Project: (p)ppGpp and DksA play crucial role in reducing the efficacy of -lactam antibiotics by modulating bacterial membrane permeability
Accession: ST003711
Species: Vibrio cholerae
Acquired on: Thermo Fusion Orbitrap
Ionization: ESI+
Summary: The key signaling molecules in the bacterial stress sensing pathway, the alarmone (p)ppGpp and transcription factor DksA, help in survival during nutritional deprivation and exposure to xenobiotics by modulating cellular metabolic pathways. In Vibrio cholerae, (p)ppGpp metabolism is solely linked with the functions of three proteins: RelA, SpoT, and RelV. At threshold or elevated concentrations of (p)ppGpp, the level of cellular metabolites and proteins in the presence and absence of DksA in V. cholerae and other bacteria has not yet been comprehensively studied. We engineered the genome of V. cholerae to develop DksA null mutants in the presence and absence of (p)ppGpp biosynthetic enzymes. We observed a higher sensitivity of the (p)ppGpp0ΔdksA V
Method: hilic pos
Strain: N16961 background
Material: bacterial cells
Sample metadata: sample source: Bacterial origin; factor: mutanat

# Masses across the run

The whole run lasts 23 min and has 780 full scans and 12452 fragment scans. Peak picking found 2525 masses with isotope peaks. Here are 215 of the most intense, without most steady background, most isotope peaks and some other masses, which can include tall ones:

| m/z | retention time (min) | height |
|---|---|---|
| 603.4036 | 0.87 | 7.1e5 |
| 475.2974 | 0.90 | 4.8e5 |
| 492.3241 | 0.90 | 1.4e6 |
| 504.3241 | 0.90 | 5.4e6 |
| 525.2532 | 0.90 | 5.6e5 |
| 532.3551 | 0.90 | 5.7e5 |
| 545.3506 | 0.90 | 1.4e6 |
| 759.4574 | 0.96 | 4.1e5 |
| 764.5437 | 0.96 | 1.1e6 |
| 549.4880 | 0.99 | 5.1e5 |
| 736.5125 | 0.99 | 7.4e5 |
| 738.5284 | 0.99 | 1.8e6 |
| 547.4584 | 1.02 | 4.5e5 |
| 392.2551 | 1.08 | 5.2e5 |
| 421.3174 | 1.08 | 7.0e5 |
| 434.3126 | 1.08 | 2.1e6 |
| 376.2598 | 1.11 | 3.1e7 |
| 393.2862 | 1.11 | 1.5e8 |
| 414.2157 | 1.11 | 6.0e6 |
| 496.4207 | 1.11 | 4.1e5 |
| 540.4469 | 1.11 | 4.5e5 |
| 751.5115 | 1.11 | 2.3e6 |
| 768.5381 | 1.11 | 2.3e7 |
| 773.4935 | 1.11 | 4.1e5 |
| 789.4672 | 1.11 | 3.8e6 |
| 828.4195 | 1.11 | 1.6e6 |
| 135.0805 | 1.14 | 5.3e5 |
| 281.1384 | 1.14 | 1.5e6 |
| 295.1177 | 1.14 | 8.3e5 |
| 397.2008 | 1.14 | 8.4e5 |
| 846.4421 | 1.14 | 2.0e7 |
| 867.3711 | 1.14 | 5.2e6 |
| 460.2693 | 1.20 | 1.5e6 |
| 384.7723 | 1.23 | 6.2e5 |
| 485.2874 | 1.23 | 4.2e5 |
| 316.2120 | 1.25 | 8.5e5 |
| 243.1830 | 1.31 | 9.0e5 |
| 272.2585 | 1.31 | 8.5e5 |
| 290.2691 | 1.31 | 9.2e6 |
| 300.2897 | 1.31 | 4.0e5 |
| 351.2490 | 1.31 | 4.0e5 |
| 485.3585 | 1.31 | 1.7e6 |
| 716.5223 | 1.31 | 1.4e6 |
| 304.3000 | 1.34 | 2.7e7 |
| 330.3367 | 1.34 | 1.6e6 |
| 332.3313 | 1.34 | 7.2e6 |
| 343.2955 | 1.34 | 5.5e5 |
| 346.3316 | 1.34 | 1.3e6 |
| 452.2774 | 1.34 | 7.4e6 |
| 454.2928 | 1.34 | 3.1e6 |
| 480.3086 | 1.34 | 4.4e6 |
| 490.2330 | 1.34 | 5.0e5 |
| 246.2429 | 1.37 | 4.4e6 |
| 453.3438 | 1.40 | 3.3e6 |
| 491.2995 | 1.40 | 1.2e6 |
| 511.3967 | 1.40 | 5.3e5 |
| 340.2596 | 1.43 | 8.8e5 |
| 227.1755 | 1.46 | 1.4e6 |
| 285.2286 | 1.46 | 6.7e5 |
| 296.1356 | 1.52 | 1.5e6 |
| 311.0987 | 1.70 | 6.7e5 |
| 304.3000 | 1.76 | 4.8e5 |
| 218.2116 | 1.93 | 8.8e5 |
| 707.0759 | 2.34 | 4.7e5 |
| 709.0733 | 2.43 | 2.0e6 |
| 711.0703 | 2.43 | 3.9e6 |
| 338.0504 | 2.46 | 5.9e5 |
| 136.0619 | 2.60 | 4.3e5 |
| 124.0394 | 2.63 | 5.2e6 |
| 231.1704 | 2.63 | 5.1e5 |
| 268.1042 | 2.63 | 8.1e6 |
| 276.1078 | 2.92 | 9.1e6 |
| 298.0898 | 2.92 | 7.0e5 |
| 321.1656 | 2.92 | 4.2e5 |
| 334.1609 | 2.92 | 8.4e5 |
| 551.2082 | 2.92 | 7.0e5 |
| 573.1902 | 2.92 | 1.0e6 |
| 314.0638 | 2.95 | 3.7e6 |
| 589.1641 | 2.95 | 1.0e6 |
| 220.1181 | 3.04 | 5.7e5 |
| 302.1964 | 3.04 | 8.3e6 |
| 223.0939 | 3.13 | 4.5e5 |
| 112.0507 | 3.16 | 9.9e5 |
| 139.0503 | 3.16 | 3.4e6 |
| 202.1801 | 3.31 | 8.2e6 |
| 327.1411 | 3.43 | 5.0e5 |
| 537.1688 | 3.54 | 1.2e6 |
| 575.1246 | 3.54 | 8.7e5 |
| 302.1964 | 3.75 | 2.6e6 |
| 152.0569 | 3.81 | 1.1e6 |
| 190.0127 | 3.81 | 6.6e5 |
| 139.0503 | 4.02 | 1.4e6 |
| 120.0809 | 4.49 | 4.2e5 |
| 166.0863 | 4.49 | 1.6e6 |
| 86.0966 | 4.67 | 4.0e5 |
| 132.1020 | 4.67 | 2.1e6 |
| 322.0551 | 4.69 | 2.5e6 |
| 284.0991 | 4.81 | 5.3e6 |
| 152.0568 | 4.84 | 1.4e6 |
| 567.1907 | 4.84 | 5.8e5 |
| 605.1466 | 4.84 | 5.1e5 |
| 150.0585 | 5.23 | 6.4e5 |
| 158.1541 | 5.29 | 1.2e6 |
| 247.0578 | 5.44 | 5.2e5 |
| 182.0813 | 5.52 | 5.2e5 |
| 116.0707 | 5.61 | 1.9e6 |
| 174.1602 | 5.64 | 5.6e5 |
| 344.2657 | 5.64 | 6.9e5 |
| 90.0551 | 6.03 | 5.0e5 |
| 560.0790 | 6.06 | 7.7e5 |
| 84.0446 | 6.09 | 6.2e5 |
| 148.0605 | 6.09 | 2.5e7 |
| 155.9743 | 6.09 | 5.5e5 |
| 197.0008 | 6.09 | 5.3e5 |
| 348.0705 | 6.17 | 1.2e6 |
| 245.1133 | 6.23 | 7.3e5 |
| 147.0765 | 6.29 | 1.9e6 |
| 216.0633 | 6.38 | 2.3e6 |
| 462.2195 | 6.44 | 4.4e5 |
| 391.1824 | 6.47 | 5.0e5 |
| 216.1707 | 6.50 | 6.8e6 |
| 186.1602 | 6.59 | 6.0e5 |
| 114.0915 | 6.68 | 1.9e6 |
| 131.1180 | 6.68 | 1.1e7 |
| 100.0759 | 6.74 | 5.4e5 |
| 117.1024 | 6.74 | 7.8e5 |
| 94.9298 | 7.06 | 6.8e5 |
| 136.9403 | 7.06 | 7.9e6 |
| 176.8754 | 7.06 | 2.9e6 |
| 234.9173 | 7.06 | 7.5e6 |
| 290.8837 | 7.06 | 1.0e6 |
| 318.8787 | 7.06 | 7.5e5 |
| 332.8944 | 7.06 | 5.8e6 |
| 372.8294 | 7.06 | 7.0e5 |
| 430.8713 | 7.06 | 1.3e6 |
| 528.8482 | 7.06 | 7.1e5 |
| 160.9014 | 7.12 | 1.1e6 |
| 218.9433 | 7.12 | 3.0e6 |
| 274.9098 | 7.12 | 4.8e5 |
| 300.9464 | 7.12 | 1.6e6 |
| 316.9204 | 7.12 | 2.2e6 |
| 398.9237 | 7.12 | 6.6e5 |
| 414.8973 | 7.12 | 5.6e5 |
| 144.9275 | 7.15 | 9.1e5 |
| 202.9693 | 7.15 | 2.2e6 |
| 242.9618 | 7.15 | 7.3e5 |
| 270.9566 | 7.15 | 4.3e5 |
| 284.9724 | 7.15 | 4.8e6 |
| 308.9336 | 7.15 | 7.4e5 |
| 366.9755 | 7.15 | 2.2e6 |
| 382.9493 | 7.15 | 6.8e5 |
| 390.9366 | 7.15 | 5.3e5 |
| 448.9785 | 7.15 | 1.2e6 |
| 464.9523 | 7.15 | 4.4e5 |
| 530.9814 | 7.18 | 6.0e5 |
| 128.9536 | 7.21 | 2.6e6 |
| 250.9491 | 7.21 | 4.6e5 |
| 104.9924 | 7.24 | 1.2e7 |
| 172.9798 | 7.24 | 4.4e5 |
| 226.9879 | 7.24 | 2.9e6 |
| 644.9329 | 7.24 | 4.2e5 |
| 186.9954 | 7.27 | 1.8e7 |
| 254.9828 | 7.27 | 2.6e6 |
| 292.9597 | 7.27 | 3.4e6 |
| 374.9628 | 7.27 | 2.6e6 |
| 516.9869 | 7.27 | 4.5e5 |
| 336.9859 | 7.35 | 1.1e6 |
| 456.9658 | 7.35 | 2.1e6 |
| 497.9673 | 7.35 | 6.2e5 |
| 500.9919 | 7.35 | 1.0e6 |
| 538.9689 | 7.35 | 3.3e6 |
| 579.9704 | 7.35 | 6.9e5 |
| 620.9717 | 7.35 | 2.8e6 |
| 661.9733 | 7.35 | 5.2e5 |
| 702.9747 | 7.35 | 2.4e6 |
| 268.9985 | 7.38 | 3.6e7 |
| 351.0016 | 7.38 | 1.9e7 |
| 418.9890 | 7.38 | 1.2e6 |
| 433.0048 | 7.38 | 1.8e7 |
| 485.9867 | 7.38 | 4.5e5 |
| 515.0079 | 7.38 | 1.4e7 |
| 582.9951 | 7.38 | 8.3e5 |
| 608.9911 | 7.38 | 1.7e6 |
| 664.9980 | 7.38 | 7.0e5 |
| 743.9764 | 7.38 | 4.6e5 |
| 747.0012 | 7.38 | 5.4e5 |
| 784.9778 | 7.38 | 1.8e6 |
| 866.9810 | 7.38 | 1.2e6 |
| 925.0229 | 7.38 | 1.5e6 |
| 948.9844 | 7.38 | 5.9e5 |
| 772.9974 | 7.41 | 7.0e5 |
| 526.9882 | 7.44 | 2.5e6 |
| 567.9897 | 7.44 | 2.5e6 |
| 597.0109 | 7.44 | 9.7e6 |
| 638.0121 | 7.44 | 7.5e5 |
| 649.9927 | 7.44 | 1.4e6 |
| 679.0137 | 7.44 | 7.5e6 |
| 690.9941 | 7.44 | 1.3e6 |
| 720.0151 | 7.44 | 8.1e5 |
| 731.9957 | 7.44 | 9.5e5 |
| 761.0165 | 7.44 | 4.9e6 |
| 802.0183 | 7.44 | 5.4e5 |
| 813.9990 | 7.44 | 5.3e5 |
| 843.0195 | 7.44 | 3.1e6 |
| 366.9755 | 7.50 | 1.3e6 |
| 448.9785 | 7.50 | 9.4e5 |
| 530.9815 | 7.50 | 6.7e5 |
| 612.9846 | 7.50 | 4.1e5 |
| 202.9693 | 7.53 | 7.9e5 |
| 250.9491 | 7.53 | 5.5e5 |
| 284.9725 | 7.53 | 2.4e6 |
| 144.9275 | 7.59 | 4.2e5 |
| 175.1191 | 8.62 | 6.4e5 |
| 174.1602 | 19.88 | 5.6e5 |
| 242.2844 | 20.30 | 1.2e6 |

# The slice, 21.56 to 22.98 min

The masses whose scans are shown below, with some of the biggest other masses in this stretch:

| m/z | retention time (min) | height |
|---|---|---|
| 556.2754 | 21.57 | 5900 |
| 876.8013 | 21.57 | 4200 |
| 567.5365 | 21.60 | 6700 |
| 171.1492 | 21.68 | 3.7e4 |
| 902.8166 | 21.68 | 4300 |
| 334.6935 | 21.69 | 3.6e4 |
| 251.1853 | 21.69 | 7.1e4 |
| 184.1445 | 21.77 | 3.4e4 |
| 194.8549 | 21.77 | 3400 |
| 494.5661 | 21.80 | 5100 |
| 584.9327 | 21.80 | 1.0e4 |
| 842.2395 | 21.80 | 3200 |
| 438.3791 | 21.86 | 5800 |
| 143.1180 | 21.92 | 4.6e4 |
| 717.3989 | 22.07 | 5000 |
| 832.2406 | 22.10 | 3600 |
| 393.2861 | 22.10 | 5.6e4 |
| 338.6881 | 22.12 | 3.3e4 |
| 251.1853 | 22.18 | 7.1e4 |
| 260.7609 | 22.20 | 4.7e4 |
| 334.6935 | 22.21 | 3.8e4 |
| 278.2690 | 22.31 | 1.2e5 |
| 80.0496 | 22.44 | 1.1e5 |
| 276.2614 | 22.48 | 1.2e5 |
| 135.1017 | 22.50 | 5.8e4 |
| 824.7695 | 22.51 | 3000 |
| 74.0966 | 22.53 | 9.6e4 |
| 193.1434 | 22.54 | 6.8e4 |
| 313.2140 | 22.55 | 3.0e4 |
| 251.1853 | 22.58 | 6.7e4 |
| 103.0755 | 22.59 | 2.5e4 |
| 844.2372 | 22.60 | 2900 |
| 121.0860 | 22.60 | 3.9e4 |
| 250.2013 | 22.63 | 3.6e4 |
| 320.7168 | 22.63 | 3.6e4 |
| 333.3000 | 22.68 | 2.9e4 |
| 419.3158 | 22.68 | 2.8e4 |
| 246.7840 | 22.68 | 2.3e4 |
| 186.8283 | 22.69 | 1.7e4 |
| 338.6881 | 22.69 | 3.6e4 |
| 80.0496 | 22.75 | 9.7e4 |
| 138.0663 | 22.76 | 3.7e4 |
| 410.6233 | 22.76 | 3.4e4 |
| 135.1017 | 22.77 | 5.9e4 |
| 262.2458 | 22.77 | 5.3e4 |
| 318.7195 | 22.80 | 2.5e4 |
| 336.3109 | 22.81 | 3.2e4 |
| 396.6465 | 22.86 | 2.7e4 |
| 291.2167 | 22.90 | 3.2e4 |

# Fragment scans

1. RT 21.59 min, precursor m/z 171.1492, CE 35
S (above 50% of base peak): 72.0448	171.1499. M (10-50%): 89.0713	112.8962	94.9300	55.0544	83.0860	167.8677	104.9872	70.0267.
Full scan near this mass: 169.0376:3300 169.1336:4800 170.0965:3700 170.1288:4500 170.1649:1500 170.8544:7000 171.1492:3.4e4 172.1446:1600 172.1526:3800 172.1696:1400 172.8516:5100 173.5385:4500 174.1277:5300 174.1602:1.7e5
Tentatively 3-Cyclohexyl-1,1-dimethylurea, CN(C)C(=O)NC1CCCCC1 (C9H18N2O, [M+H]+).
Candidates for C9H18N2O [M+H]+, with the chance of each: 3-Cyclohexyl-1,1-dimethylurea, CN(C)C(=O)NC1CCCCC1: 60%; N,N,4,4,6-pentamethyl-5,6-dihydro-1,3-oxazin-2-amine, CC1CC(C)(C)N=C(N(C)C)O1: 5%; not listed: 35%
Peak formulas, by exact mass: m/z 171.1499 precursor; m/z 89.0713 C3H9N2O+ (loss of C6H10); m/z 83.0860 C6H11+ (loss of C3H8N2O); m/z 72.0448 C3H6NO+ (loss of C6H13N); m/z 55.0544 C4H7+

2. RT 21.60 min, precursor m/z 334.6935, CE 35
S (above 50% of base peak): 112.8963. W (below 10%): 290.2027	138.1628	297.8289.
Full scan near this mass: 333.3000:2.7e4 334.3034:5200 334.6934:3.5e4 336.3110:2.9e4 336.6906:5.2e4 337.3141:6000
Reads as inorganic or metal-containing ion.

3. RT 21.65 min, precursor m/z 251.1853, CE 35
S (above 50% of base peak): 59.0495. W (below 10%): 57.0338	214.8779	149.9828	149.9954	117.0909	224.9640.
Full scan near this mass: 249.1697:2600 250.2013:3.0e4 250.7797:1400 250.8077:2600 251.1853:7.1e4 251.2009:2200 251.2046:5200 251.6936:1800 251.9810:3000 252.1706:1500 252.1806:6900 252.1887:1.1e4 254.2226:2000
[M+H]+ of C12H26O5; a weak lead is Tetrapropylene glycol, CC(O)COC(C)COC(C)COC(C)CO or something close to it. Likely class: Organooxygen compounds.
Candidates for C12H26O5 [M+H]+, with the chance of each: Tetrapropylene glycol, CC(O)COC(C)COC(C)COC(C)CO: 32%; CC(O)COCC(C)OC(C)COCC(C)O: 7%; 1-[2-[2-(2-hydroxypropoxy)propoxy]propoxy]propan-2-ol, CC(O)COCC(C)OCC(C)OCC(C)O: 6%; 3-[3-[3-(3-hydroxypropoxy)propoxy]propoxy]propan-1-ol, OCCCOCCCOCCCOCCCO: 4%; not listed: 51%
Peak formulas, by exact mass: m/z 117.0909 C6H13O2+; m/z 59.0495 C3H7O+; m/z 57.0338 C3H5O+

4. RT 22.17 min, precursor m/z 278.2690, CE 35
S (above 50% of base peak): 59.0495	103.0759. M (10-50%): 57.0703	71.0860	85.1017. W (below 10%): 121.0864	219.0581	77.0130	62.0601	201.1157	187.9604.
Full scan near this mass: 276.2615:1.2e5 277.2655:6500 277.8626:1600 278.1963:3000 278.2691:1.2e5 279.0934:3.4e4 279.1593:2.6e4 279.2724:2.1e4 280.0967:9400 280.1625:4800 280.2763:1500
[M+NH4]+ of C15H32O3; a weak lead is 1-[2-(2-methoxyethoxy)ethoxy]decane, CCCCCCCCCCOCCOCCOC or something close to it. Likely class: Organooxygen compounds.
Peak formulas, by exact mass: m/z 121.0864 C5H13O3+; m/z 103.0759 C5H11O2+; m/z 85.1017 C6H13+; m/z 71.0860 C5H11+; m/z 59.0495 C3H7O+; m/z 57.0703 C4H9+

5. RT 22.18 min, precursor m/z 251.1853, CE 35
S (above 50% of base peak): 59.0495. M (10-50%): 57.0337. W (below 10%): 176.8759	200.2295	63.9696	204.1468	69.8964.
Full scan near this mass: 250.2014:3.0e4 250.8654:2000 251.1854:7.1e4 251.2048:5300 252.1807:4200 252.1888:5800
Tentatively Tetrapropylene glycol, CC(O)COC(C)COC(C)COC(C)CO (C12H26O5, [M+H]+). Likely class: Organooxygen compounds.
Candidates for C12H26O5 [M+H]+, with the chance of each: Tetrapropylene glycol, CC(O)COC(C)COC(C)COC(C)CO: 52%; CC(O)COC(C)COCC(C)OCC(C)O: 6%; 1-[2-[2-(2-hydroxypropoxy)propoxy]propoxy]propan-2-ol, CC(O)COCC(C)OCC(C)OCC(C)O: 5%; CC(O)COCC(C)OC(C)COCC(C)O: 5%; 3-[3-[3-(3-hydroxypropoxy)propoxy]propoxy]propan-1-ol, OCCCOCCCOCCCOCCCO: 5%; not listed: 27%
Peak formulas, by exact mass: m/z 59.0495 C3H7O+; m/z 57.0337 C3H5O+

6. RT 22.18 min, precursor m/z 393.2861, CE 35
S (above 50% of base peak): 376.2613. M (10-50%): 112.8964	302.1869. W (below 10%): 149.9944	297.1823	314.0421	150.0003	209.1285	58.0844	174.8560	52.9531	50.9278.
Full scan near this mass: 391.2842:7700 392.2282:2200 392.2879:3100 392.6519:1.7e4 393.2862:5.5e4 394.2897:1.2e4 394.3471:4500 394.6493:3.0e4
Ion formula probably C21H37N4O3+. This scan alone may not settle the call.
Peak formulas, by exact mass: m/z 376.2613 C21H34N3O3+ (loss of NH3); m/z 209.1285 C11H17N2O2+

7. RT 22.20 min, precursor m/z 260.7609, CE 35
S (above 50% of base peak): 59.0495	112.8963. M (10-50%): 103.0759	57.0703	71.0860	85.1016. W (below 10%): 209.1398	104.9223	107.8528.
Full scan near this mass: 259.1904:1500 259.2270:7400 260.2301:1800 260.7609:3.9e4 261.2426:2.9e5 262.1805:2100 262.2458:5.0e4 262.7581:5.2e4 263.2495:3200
No confident match or formula. The spectrum may be mixed.

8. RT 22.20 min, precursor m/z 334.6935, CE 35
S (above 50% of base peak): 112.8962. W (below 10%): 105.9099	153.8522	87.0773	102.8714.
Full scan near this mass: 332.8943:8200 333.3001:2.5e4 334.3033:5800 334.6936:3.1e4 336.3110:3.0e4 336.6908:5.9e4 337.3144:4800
Reads as inorganic or metal-containing ion.

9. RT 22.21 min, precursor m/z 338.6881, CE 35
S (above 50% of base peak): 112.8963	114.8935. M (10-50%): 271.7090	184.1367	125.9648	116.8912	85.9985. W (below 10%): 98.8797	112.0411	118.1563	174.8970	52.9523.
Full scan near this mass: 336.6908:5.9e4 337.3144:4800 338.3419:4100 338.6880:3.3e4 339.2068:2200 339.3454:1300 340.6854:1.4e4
Reads as inorganic or metal-containing ion.

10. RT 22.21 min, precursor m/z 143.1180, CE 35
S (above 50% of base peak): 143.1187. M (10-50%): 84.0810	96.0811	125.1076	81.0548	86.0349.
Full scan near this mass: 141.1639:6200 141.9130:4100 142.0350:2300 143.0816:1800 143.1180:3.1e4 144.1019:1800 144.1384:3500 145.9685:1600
Ion C7H15N2O+, likely [M+H]+ of C7H14N2O; structure open.
Candidates for C7H14N2O [M+H]+, with the chance of each: 2,7-diazaspiro[4.4]nonan-1-ol, OC1NCCC12CCNC2: 10%; 3,8-diazabicyclo[3.2.1]octan-2-ylmethanol, OCC1NCC2CCC1N2: 3%; OCC1NCC2CNCC21: 3%; not listed: 84%
Peak formulas, by exact mass: m/z 143.1187 precursor; m/z 125.1076 C7H13N2+ (loss of H2O); m/z 96.0811 C6H10N+ (loss of CH5NO); m/z 84.0810 C5H10N+ (loss of C2H5NO)

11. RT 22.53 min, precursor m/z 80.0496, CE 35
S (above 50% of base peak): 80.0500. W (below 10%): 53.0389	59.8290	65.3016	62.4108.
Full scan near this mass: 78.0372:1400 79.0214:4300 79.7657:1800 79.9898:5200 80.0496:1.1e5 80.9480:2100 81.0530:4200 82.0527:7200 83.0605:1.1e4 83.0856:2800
Ion formula C5H6N+; adduct and structure open. This scan alone may not settle the call.
Peak formulas, by exact mass: m/z 80.0500 precursor; m/z 53.0389 C4H5+ (loss of HCN)

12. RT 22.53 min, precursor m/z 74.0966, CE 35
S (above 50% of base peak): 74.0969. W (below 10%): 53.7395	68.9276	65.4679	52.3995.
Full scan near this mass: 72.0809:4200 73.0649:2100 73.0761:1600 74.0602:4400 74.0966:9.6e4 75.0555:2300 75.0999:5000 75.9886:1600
Ion formula probably C4H12N+. This scan alone may not settle the call.

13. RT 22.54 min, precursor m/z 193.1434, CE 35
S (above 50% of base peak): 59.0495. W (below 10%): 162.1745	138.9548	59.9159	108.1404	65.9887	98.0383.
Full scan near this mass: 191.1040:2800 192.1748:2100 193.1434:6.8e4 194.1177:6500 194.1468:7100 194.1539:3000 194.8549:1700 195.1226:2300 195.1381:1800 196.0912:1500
Ion formula probably C9H21O4+.
Peak formulas, by exact mass: m/z 59.0495 C3H7O+

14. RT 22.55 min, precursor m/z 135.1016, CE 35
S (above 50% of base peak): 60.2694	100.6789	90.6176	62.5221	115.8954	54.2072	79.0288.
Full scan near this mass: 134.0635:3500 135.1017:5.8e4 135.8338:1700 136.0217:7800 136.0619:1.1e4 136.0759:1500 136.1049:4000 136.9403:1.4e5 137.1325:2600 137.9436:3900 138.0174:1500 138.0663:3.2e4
Ion formula C6H15O3+; adduct and structure open. This scan alone may not settle the call. Much of the strong signal is not assigned to this ion.

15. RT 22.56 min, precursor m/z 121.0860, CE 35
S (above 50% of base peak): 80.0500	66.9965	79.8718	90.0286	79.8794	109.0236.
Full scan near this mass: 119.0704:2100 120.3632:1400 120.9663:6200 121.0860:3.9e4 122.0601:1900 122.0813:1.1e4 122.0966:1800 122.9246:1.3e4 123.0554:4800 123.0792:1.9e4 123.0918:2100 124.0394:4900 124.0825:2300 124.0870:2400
Ion formula probably C5H13O3+. Much of the strong signal is not assigned to this ion.

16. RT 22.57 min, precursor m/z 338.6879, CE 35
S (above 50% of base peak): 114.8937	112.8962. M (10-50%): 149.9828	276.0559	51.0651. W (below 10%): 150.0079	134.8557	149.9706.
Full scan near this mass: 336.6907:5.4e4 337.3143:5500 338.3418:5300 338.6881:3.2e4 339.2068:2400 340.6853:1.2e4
Reads as inorganic or metal-containing ion.

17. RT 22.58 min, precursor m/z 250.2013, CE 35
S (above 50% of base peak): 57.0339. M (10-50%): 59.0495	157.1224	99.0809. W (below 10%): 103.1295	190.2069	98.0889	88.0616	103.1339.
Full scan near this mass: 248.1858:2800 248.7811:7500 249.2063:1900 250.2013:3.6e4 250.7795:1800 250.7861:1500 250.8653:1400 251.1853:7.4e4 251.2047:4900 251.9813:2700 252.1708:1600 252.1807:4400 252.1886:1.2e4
Ion formula probably C12H28NO4+.
Candidates for C12H24O4 [M+NH4]+, with the chance of each: C=CCOCC(C)OCC(C)OCC(C)O: 31%; 2-[2-(2-prop-2-enoxypropoxy)propoxy]propan-1-ol, C=CCOC(C)COC(C)COC(C)CO: 5%; not listed: 64%
Peak formulas, by exact mass: m/z 157.1224 C9H17O2+; m/z 99.0809 C6H11O+; m/z 59.0495 C3H7O+; m/z 57.0339 C3H5O+

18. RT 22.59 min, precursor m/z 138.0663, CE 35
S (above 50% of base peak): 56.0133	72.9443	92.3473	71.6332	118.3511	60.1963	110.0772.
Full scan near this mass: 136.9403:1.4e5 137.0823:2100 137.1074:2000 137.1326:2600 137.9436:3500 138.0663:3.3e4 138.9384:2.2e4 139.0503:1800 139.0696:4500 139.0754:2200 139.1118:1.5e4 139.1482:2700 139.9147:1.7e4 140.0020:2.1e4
Ion formula C6H8N3O+; adduct and structure open. Much of the strong signal is not assigned to this ion.

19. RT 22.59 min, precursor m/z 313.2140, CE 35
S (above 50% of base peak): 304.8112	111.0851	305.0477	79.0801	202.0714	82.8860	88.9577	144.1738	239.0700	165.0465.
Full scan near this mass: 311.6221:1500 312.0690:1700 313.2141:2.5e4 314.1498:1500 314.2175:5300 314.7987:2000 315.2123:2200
Ion formula C16H34KO3+; adduct and structure open. Another ion of the same compound would help confirm this. Much of the strong signal is not assigned to this ion.

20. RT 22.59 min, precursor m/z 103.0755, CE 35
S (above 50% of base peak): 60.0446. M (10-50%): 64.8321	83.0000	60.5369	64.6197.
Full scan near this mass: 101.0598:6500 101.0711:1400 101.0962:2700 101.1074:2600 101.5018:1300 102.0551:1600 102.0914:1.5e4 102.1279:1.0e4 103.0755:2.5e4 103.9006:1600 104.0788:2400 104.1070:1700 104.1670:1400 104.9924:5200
Ion formula probably C5H11O2+. May be an in-source fragment. Much of the strong signal is not assigned to this ion.

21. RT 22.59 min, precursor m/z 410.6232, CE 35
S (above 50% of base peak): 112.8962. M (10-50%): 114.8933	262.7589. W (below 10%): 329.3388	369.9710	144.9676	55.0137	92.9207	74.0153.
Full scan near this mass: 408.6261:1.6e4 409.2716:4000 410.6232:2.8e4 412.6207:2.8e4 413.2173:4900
Reads as inorganic or metal-containing ion. This scan alone may not settle the call.

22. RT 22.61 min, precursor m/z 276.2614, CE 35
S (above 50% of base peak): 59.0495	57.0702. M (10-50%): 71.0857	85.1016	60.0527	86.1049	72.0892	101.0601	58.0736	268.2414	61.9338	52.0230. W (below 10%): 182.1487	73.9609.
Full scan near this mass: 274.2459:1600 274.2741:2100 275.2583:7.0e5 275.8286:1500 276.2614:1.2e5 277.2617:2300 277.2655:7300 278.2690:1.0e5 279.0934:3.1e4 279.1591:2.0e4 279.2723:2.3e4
Ion C16H35O3+, likely [M+H]+ of C16H34O3; structure open. What was isolated is the M+1 isotope of that ion.

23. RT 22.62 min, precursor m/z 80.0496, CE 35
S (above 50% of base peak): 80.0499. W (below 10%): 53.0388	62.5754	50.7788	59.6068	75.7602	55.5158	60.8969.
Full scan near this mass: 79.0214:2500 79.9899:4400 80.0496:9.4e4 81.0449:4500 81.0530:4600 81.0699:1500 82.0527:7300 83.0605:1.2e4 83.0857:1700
Ion formula C5H6N+; adduct and structure open. This scan alone may not settle the call.

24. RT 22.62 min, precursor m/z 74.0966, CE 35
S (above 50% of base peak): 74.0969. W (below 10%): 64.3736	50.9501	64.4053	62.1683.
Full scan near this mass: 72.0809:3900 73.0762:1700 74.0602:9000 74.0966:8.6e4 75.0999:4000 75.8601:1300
Ion formula probably C4H12N+. This scan alone may not settle the call.

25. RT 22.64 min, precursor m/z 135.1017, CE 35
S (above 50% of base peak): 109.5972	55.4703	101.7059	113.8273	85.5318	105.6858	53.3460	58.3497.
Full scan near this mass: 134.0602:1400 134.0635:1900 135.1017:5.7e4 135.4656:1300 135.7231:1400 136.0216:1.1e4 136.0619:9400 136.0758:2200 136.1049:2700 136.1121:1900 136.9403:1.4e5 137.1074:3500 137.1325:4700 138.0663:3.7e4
Ion formula probably C6H15O3+. This scan alone may not settle the call. Much of the strong signal is not assigned to this ion.

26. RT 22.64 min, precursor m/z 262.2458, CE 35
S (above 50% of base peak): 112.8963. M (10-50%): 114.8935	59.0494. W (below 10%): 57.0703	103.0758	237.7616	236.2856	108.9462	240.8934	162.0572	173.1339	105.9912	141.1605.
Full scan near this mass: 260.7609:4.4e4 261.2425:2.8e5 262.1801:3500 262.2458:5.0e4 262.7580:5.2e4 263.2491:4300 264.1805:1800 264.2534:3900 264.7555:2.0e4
Ion formula C15H33O3+; adduct and structure open. What was isolated is the M+1 isotope of that ion. The spectrum may be mixed.

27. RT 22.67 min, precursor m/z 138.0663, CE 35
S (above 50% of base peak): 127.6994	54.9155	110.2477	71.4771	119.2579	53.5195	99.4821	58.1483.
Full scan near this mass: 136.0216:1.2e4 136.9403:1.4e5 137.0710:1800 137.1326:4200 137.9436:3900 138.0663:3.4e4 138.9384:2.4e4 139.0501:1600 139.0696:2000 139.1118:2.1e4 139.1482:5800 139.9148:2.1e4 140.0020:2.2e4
Ion formula C6H8N3O+; adduct and structure open. This scan alone may not settle the call. Much of the strong signal is not assigned to this ion.

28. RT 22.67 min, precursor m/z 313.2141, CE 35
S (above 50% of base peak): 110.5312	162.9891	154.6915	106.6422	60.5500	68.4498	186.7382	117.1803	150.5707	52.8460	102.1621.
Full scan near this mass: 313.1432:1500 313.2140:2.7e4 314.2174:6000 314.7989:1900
Ion formula C16H34KO3+; adduct and structure open. Another ion of the same compound would help confirm this. Much of the strong signal is not assigned to this ion.

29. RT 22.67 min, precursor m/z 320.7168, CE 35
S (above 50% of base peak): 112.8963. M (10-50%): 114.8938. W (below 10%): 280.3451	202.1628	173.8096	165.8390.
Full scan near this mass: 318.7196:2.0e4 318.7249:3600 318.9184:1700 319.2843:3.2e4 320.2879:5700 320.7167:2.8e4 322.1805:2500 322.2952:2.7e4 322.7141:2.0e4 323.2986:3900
Reads as inorganic or metal-containing ion.

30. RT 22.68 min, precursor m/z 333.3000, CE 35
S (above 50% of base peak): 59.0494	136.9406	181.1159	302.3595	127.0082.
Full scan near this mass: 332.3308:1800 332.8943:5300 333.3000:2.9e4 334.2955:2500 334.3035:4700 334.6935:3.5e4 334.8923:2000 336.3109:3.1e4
Ion formula probably C19H41O4+. Much of the strong signal is not assigned to this ion.

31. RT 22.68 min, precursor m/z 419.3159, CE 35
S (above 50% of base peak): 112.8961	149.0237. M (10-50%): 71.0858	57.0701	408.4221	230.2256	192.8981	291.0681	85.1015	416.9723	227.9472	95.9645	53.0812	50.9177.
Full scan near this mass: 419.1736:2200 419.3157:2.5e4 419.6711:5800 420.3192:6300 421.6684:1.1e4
Ion formula C26H43O4+; adduct and structure open. Much of the strong signal is not assigned to this ion.

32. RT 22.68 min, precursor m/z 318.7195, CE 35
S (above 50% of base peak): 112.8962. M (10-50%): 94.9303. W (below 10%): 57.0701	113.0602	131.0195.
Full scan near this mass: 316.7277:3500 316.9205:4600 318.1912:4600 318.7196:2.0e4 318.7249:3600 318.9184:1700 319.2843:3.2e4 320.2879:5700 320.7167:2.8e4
Reads as inorganic or metal-containing ion. The spectrum may be mixed.

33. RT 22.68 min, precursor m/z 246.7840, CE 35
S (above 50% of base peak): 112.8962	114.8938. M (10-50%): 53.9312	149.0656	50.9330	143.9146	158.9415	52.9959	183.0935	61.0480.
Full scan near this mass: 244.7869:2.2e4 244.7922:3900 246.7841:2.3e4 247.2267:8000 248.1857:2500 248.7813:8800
Reads as inorganic or metal-containing ion.

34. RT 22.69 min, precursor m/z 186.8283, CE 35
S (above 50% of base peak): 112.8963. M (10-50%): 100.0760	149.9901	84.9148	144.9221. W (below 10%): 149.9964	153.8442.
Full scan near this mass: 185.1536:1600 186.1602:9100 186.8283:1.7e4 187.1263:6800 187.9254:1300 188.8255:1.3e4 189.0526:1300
Reads as inorganic or metal-containing ion. This scan alone may not settle the call.

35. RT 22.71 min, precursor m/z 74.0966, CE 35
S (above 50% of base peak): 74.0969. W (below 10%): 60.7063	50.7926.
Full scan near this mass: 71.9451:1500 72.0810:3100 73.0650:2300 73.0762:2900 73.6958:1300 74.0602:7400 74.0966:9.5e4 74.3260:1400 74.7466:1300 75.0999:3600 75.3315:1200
Ion formula probably C4H12N+. This scan alone may not settle the call.

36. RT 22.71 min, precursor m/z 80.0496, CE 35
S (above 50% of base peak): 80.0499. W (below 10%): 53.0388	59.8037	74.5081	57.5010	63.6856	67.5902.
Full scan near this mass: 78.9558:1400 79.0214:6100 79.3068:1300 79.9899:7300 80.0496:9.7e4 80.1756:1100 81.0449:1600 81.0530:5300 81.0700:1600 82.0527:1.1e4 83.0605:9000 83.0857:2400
Ion formula C5H6N+; adduct and structure open. This scan alone may not settle the call.

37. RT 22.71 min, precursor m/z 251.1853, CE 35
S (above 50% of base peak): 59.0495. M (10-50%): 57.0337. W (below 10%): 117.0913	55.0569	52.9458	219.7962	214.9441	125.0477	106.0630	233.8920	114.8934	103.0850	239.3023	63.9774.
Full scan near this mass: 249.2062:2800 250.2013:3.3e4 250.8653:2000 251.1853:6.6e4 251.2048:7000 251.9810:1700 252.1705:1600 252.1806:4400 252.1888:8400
Tentatively Tetrapropylene glycol, CC(O)COC(C)COC(C)COC(C)CO (C12H26O5, [M+H]+). This scan alone may not settle the call.
Candidates for C12H26O5 [M+H]+, with the chance of each: Tetrapropylene glycol, CC(O)COC(C)COC(C)COC(C)CO: 61%; CC(O)COC(C)COCC(C)OCC(C)O: 6%; CCC(O)OC(C)COCC(C)OC(O)CC: 4%; not listed: 29%
Peak formulas, by exact mass: m/z 117.0913 C6H13O2+; m/z 59.0495 C3H7O+; m/z 57.0337 C3H5O+

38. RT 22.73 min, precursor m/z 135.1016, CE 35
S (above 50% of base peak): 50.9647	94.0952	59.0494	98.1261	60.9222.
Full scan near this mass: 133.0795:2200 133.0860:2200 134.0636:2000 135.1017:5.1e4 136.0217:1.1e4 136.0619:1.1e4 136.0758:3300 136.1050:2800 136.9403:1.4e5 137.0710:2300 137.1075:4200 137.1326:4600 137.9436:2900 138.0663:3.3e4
Ion C6H15O3+, likely [M+H]+ of C6H14O3; structure open. Much of the strong signal is not assigned to this ion.

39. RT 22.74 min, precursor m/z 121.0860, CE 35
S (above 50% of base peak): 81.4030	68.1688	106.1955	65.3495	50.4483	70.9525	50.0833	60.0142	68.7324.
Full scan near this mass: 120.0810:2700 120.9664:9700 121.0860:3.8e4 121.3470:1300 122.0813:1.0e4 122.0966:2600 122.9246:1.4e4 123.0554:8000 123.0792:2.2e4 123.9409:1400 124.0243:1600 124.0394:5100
Ion formula probably C5H13O3+. This scan alone may not settle the call. Much of the strong signal is not assigned to this ion.

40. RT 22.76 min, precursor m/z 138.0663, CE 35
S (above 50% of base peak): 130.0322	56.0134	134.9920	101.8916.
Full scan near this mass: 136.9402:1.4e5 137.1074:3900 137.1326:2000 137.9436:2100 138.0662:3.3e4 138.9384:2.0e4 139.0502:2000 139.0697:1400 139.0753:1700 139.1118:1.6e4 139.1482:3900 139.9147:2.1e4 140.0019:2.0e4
Ion formula probably C6H8N3O+. Much of the strong signal is not assigned to this ion.

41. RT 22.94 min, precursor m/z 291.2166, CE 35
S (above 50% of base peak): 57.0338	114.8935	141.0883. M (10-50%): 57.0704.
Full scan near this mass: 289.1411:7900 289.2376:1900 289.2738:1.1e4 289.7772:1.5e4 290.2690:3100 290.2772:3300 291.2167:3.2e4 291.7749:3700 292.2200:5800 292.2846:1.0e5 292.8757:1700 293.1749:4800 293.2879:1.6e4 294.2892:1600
Ion formula probably C15H31O5+.
Peak formulas, by exact mass: m/z 57.0704 C4H9+; m/z 57.0338 C3H5O+

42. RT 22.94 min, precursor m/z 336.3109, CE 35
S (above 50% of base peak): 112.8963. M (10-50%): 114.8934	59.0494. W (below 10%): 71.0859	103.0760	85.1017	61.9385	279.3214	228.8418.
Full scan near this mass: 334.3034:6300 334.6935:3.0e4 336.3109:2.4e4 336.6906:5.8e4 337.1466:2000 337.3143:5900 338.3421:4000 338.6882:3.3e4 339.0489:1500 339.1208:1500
Ion formula probably C18H42NO4+. Much of the strong signal is not assigned to this ion. The spectrum may be mixed.

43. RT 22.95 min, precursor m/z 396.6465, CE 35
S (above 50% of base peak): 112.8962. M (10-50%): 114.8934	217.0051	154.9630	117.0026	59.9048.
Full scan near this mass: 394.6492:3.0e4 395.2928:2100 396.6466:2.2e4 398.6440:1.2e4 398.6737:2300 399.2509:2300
Reads as inorganic or metal-containing ion. This scan alone may not settle the call.

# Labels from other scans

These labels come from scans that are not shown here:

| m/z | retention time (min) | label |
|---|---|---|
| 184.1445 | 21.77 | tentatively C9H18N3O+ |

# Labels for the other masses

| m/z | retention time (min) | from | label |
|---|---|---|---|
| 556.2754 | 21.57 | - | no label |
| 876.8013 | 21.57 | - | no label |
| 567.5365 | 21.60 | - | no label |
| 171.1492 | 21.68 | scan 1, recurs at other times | tentatively 3-Cyclohexyl-1,1-dimethylurea, C9H18N2O [M+H]+ (perhaps background, or a peak's tail) |
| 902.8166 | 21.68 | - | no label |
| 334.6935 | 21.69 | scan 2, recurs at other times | probably an inorganic or metal-containing ion (perhaps background, or a peak's tail) |
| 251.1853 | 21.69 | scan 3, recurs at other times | tentatively Tetrapropylene glycol or an isomer, C12H26O5 [M+H]+, usually a lab contaminant (perhaps background, or a peak's tail) |
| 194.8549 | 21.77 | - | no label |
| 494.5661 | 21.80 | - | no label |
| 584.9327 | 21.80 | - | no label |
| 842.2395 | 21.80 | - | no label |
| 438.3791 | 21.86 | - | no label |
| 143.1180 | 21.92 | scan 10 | probably C7H14N2O [M+H]+ |
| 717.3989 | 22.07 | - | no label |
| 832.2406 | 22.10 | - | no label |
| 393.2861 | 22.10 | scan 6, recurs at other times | tentatively C21H37N4O3+ (perhaps background, or a peak's tail) |
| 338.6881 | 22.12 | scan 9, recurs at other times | probably an inorganic or metal-containing ion (perhaps background, or a peak's tail) |
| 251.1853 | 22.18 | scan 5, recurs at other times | tentatively Tetrapropylene glycol, C12H26O5 [M+H]+, usually a lab contaminant (perhaps background, or a peak's tail) |
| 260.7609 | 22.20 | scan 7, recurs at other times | no label (perhaps background, or a peak's tail) |
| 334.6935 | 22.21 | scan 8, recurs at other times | probably an inorganic or metal-containing ion (perhaps background, or a peak's tail) |
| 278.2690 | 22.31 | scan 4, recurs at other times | tentatively 1-[2-(2-methoxyethoxy)ethoxy]decane or an isomer, C15H32O3 [M+NH4]+, usually a lab contaminant (perhaps background, or a peak's tail) |
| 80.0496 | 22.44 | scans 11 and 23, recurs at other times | probably C5H6N+ (perhaps background, or a peak's tail) |
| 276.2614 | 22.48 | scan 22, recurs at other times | perhaps an isotope peak of C16H35O3+ (perhaps background, or a peak's tail) |
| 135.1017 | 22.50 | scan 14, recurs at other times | probably C6H15O3+ (the spectrum may be mixed) (perhaps background, or a peak's tail) |
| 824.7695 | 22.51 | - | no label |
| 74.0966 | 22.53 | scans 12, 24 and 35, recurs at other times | tentatively C4H12N+ (perhaps background, or a peak's tail) |
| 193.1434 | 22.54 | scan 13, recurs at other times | tentatively C9H21O4+ (perhaps background, or a peak's tail) |
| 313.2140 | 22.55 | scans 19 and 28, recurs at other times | probably C16H34KO3+ (the spectrum may be mixed) (perhaps background, or a peak's tail) |
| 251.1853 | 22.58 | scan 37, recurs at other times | tentatively Tetrapropylene glycol, C12H26O5 [M+H]+, usually a lab contaminant (perhaps background, or a peak's tail) |
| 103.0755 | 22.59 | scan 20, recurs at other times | tentatively C5H11O2+ (the spectrum may be mixed) (perhaps background, or a peak's tail) |
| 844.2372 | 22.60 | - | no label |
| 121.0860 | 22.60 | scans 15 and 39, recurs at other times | tentatively C5H13O3+ (the spectrum may be mixed) (perhaps background, or a peak's tail) |
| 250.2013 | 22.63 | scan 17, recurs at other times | tentatively C12H28NO4+ (perhaps background, or a peak's tail) |
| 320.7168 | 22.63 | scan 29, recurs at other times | probably an inorganic or metal-containing ion (perhaps background, or a peak's tail) |
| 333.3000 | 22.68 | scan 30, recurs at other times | tentatively C19H41O4+ (the spectrum may be mixed) (perhaps background, or a peak's tail) |
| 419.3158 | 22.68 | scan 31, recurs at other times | probably C26H43O4+ (the spectrum may be mixed) (perhaps background, or a peak's tail) |
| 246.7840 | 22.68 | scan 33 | probably an inorganic or metal-containing ion |
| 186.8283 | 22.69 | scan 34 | probably an inorganic or metal-containing ion |
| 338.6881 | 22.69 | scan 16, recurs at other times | probably an inorganic or metal-containing ion (perhaps background, or a peak's tail) |
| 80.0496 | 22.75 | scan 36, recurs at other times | probably C5H6N+ (perhaps background, or a peak's tail) |
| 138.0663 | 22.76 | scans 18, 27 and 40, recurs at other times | probably C6H8N3O+ (the spectrum may be mixed) (perhaps background, or a peak's tail) |
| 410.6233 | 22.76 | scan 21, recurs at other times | probably an inorganic or metal-containing ion (perhaps background, or a peak's tail) |
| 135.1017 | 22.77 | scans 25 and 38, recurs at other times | probably C6H14O3 [M+H]+ (the spectrum may be mixed) (perhaps background, or a peak's tail) |
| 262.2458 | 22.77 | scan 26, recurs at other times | perhaps an isotope peak of C15H33O3+ (perhaps background, or a peak's tail) |
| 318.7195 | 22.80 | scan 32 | probably an inorganic or metal-containing ion |
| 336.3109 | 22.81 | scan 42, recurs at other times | tentatively C18H42NO4+ (the spectrum may be mixed) (perhaps background, or a peak's tail) |
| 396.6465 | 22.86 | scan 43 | probably an inorganic or metal-containing ion |
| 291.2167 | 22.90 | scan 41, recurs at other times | tentatively C15H31O5+ (perhaps background, or a peak's tail) |